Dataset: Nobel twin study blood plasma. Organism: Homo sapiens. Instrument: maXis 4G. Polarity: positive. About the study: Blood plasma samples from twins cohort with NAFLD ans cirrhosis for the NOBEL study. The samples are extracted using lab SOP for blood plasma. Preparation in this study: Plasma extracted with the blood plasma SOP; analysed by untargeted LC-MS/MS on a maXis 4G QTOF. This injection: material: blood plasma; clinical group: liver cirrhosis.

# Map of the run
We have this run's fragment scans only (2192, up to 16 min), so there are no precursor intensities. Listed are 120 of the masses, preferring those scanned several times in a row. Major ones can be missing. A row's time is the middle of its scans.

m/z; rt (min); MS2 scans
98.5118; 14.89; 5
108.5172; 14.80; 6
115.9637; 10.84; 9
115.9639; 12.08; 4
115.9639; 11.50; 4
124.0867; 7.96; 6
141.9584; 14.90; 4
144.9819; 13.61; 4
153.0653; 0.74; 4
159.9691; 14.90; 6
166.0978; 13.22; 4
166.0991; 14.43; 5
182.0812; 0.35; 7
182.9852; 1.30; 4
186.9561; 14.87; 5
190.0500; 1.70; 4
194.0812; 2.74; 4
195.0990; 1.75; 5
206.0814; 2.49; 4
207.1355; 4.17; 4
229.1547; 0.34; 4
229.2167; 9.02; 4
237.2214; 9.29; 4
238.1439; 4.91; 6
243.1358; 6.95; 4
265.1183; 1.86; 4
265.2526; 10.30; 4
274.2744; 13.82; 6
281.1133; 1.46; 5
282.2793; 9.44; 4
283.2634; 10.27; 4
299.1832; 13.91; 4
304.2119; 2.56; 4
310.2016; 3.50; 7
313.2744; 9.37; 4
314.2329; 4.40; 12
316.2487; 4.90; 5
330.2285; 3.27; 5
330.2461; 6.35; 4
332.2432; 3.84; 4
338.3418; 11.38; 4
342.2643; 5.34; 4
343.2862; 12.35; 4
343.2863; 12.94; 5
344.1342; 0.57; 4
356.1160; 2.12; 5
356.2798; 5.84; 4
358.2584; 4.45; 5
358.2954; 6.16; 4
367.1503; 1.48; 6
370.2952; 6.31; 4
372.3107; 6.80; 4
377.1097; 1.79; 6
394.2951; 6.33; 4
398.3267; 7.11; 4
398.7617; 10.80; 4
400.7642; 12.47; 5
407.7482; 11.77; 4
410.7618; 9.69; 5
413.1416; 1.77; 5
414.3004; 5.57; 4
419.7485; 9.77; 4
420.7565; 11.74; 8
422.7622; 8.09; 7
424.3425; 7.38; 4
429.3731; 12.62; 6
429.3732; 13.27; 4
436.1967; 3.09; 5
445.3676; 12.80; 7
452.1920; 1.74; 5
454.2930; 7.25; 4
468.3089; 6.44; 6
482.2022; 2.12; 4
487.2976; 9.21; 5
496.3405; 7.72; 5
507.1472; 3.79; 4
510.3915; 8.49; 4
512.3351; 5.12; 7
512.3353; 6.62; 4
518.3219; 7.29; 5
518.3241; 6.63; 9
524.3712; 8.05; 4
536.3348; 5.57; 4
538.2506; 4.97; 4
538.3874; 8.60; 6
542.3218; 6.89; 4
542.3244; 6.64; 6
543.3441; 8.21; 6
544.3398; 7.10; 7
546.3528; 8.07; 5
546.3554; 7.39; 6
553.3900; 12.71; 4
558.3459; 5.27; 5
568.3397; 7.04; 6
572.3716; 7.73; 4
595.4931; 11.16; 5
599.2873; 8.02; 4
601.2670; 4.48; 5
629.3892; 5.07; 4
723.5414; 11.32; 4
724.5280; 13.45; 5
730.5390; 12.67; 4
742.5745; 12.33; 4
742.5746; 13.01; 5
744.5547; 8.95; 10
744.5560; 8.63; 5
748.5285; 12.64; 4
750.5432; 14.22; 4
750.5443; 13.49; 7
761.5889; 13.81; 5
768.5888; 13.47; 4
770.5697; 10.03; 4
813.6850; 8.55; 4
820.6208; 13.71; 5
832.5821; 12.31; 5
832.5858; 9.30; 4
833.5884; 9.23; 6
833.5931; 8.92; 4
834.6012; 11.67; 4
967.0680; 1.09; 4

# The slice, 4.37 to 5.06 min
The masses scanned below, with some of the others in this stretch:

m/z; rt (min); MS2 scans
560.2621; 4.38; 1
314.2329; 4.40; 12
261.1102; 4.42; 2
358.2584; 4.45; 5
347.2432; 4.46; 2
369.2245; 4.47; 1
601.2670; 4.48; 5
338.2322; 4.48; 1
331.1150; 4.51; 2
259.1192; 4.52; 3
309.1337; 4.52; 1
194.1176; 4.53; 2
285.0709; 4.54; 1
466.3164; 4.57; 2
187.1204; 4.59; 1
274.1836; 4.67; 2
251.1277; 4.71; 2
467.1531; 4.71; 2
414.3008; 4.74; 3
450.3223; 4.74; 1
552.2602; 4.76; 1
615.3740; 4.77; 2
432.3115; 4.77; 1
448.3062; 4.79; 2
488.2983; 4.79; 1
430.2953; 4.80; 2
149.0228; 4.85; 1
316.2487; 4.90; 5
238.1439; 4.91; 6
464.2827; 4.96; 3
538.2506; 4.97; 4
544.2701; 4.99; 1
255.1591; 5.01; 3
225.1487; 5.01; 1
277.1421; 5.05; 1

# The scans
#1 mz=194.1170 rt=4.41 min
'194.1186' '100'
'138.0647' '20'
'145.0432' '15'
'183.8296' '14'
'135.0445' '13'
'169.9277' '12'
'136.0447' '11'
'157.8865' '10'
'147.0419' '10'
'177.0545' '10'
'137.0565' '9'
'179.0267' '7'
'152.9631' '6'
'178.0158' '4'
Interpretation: Best ion formula, uncertain: C11H16NO2+. A better scan would help confirm this.

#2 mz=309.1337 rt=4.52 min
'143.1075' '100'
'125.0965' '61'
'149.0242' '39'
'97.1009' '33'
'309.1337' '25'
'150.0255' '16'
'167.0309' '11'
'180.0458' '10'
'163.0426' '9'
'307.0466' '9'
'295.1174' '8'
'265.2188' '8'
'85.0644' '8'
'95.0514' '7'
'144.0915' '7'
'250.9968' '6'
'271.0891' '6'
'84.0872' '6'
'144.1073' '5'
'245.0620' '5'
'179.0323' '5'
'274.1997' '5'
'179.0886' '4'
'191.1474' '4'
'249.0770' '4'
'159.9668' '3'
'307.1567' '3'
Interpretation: Fragments with one fitting formula: 125.0965 C8H13O+, 97.1009 C7H13+.

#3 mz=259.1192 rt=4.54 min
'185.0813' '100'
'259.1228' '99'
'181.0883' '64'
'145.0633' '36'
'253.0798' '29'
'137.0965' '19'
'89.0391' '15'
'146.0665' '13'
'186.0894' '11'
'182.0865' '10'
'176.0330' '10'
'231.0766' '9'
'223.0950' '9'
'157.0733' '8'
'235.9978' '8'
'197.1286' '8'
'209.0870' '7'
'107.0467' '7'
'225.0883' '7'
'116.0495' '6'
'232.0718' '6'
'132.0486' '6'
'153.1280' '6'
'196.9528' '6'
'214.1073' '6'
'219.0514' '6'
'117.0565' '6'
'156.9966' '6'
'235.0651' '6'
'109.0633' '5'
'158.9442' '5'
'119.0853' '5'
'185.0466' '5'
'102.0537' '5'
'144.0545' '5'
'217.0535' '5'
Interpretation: Fragments with one fitting formula: 153.1280 C10H17O+, 137.0965 C9H13O+, 119.0853 C9H11+, 116.0495 C8H6N+, 89.0391 C7H5+.

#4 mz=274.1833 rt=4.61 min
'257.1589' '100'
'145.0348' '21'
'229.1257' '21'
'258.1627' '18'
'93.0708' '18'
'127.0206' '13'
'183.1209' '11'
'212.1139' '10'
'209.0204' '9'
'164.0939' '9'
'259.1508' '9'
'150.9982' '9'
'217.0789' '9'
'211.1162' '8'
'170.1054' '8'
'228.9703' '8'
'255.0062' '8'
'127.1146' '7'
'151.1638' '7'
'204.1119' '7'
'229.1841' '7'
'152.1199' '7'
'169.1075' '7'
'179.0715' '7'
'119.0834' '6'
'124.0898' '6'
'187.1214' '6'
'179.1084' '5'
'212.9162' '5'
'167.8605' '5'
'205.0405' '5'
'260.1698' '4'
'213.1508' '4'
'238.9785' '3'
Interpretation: Best ion formula, uncertain: C14H28NO2S+. A better scan would help confirm this.

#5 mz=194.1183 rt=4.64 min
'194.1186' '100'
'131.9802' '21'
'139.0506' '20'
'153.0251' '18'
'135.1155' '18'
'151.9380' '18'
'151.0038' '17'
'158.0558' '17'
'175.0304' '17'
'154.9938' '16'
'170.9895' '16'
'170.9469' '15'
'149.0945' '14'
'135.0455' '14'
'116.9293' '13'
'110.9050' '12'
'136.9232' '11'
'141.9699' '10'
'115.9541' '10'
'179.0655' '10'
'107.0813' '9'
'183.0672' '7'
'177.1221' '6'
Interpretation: Best ion formula, uncertain: C11H16NO2+. A better scan would help confirm this.

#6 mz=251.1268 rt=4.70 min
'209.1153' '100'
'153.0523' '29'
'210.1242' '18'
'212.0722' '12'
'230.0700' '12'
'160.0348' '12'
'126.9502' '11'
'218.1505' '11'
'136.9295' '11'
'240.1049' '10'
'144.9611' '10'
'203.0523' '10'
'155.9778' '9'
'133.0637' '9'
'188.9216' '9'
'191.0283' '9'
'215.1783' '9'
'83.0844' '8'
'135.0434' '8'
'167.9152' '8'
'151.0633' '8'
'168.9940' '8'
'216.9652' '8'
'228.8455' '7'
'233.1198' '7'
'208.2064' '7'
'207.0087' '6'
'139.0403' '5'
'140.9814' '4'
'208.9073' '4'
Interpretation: The ion is C14H19O4+. A better scan would help confirm this.

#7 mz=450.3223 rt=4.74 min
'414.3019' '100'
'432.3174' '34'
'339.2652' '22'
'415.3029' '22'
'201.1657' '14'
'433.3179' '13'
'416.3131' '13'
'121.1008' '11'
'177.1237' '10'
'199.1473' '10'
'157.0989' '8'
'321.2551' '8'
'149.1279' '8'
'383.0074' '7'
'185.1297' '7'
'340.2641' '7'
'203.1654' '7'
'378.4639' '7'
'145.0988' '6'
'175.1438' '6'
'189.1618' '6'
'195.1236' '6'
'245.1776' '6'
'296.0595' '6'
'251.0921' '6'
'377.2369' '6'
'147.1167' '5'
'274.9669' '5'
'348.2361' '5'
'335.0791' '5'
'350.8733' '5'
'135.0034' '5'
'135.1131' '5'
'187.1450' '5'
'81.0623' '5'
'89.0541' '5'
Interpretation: C26H44NO5+; most likely C26H43NO5 as [M+H]+. No structure assigned. (p = 0.88). Likely class: Steroids and steroid derivatives.
Peaks: 121.1008 = C9H13+ | 147.1167 = C11H15+ | 199.1473 = C15H19+ | 251.0921 = C13H15O5+ (loss of C13H29N) | 340.2641 = C23H34NO+ | 414.3019 = C26H40NO3+ (loss of 2 H2O)

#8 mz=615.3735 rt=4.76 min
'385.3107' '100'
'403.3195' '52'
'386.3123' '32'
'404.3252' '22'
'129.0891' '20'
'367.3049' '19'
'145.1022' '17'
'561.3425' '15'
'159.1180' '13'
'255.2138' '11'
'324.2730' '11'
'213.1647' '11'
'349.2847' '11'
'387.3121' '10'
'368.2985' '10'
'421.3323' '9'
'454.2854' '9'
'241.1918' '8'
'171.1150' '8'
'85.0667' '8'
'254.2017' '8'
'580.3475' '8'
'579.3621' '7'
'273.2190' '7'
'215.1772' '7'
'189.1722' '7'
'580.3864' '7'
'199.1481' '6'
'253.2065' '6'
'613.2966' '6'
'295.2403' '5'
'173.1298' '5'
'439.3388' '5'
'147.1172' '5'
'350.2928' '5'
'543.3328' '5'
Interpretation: The ion is C32H55O11+. A better scan would help confirm this.

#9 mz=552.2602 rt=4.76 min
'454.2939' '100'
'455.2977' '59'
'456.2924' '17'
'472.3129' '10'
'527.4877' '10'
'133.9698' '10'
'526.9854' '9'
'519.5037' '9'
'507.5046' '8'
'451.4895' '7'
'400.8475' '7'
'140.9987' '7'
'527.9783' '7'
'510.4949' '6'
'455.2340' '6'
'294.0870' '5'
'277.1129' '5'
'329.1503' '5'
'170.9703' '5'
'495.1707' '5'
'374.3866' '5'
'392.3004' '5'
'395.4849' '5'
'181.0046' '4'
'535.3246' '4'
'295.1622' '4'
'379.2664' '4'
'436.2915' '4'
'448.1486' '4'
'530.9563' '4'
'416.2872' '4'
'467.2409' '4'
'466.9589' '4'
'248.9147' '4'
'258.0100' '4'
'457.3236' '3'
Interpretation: Best ion formula, uncertain: C26H43NNaO8S+. (p = 0.62). Likely class: Steroids and steroid derivatives.
Peaks: 140.9987 = C4H6NaO2S+ | 379.2664 = C23H39O2S+ (loss of C3H4NNaO6) | 454.2939 = C26H41NNaO4+ (loss of H2O4S)

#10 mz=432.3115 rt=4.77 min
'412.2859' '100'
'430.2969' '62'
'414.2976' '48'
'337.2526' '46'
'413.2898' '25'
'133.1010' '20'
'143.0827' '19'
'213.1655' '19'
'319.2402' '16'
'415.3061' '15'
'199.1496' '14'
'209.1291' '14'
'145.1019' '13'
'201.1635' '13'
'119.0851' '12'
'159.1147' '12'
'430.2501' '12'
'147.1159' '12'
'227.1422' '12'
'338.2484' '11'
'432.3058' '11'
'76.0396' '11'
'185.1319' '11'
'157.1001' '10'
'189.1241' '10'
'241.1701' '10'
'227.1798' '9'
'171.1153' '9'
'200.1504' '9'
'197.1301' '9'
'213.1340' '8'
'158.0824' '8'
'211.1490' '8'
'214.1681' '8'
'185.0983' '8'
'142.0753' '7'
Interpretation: The ion is C26H42NO4+.

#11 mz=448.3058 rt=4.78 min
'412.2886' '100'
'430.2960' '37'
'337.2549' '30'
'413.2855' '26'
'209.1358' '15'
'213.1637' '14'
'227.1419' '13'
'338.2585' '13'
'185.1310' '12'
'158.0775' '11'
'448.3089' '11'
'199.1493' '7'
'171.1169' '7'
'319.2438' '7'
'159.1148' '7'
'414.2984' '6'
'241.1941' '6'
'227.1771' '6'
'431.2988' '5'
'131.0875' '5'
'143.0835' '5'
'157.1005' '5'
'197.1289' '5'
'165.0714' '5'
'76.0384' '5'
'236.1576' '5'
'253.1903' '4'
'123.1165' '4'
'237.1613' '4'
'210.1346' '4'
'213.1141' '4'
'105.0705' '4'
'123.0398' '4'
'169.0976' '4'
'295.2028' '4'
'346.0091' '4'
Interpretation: The ion is C26H42NO5+. A better scan would help confirm this.

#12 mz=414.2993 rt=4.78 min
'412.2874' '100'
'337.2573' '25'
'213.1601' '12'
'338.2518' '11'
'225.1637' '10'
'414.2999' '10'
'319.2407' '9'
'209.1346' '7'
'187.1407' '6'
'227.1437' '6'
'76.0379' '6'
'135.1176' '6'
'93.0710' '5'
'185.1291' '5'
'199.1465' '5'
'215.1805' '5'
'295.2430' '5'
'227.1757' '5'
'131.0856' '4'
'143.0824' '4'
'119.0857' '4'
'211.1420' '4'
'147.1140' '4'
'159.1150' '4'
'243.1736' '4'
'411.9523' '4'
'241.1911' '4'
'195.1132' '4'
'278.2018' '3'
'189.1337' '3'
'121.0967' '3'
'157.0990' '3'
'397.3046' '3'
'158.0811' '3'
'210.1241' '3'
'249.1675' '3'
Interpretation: Best ion formula, uncertain: C26H40NO3+.

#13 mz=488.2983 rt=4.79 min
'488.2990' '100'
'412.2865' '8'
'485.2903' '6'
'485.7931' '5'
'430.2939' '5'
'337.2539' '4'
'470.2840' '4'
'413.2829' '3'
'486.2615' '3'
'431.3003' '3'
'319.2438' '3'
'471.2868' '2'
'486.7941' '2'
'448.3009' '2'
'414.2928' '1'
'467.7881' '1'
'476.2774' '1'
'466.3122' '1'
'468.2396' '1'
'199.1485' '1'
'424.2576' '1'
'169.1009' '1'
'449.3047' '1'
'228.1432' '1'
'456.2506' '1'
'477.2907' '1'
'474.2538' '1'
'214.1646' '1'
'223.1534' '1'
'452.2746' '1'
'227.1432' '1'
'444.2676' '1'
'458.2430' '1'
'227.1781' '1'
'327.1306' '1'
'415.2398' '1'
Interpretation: Best ion formula, uncertain: C26H43NNaO6+. A better scan would help confirm this.

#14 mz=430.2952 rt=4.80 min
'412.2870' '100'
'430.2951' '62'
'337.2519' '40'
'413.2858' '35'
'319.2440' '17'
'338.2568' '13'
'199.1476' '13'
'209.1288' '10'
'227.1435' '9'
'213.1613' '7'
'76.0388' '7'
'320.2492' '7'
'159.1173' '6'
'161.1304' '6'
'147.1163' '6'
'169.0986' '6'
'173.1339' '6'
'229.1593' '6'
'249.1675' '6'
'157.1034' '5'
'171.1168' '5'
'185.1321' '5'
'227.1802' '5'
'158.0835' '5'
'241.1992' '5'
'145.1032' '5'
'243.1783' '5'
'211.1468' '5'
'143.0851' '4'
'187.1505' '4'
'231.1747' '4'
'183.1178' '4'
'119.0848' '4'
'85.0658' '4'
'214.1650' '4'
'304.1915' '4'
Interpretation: Best ion formula, uncertain: C26H40NO4+. A better scan would help confirm this.

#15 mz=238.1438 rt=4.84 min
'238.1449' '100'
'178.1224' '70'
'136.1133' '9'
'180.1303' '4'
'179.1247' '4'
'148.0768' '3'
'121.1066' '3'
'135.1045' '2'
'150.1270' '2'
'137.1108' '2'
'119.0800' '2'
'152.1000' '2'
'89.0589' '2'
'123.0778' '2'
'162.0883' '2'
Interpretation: C13H20NO3+; most likely C13H19NO3 as [M+H]+. No structure assigned. A better scan would help confirm this. (p = 0.83).
Peaks: 178.1224 = C11H16NO+ (loss of C2H4O2) | 238.1449 = precursor

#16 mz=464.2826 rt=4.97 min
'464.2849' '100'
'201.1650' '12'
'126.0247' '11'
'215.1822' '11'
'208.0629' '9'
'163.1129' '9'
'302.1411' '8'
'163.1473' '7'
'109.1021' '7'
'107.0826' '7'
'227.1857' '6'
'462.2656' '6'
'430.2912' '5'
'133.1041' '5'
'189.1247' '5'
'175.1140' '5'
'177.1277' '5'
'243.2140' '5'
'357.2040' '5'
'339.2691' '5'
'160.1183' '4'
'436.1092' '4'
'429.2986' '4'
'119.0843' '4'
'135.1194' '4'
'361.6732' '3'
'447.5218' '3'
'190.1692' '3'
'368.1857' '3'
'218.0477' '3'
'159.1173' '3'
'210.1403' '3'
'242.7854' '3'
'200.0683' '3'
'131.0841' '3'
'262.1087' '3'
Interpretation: The ion is C26H42NO4S+.

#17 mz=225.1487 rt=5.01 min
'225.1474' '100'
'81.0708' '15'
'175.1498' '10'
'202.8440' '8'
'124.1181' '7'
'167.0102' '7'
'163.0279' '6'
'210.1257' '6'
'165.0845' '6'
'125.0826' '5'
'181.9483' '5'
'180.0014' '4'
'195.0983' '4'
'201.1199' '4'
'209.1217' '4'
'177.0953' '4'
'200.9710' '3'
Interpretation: Best ion formula, uncertain: C13H21O3+. A better scan would help confirm this.

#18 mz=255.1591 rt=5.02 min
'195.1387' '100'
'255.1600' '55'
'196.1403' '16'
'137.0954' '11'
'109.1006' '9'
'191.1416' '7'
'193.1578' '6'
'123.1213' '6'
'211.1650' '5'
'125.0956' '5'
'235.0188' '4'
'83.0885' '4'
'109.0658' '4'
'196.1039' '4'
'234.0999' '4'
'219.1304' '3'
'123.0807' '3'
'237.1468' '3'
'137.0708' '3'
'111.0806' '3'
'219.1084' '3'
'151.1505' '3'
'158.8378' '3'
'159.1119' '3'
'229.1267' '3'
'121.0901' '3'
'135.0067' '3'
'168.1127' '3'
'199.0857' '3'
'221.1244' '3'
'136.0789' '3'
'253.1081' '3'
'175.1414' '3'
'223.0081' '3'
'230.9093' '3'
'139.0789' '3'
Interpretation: Best ion formula, uncertain: C14H23O4+. (p = 0.65).
Peaks: 109.1006 = C8H13+ (loss of C6H10O4) | 125.0956 = C8H13O+ (loss of C6H10O3) | 137.0954 = C9H13O+ (loss of C5H10O3) | 193.1578 = C13H21O+ (loss of CH2O3) | 195.1387 = C12H19O2+ (loss of C2H4O2) | 255.1600 = precursor

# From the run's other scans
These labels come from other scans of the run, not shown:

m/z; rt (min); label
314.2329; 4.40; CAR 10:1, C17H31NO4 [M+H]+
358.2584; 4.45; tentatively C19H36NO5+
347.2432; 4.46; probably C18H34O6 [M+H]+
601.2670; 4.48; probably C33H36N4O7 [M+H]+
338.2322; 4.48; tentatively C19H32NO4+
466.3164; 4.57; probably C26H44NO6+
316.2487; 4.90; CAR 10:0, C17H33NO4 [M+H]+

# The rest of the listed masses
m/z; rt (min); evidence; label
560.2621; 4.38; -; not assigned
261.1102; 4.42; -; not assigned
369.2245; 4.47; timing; probably [M+Na]+ of the molecule that gives 347.2432 (C18H34O6)
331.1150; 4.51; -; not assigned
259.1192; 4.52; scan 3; not assigned
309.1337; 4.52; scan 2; not assigned
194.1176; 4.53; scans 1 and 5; tentatively C11H16NO2+
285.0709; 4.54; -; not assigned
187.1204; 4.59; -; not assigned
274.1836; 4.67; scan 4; tentatively C14H28NO2S+
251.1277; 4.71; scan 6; probably C14H19O4+
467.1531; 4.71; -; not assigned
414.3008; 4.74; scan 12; tentatively C26H40NO3+
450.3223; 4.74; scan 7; probably C26H43NO5 [M+H]+
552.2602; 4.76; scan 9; tentatively C26H43NNaO8S+
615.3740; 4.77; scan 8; probably C32H55O11+
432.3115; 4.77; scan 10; probably C26H42NO4+
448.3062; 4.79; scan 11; probably C26H42NO5+
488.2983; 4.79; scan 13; tentatively C26H43NNaO6+
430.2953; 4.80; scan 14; tentatively C26H40NO4+
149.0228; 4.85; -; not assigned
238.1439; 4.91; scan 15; probably C13H19NO3 [M+H]+
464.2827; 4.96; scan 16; probably C26H42NO4S+
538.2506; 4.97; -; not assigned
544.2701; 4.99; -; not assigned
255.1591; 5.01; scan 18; tentatively C14H23O4+
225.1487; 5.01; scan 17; tentatively C13H21O3+
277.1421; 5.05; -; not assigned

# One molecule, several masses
- At 4.46 min, 2 masses probably come from one molecule, C18H34O6: 347.2432 [M+H]+ and 369.2245 [M+Na]+.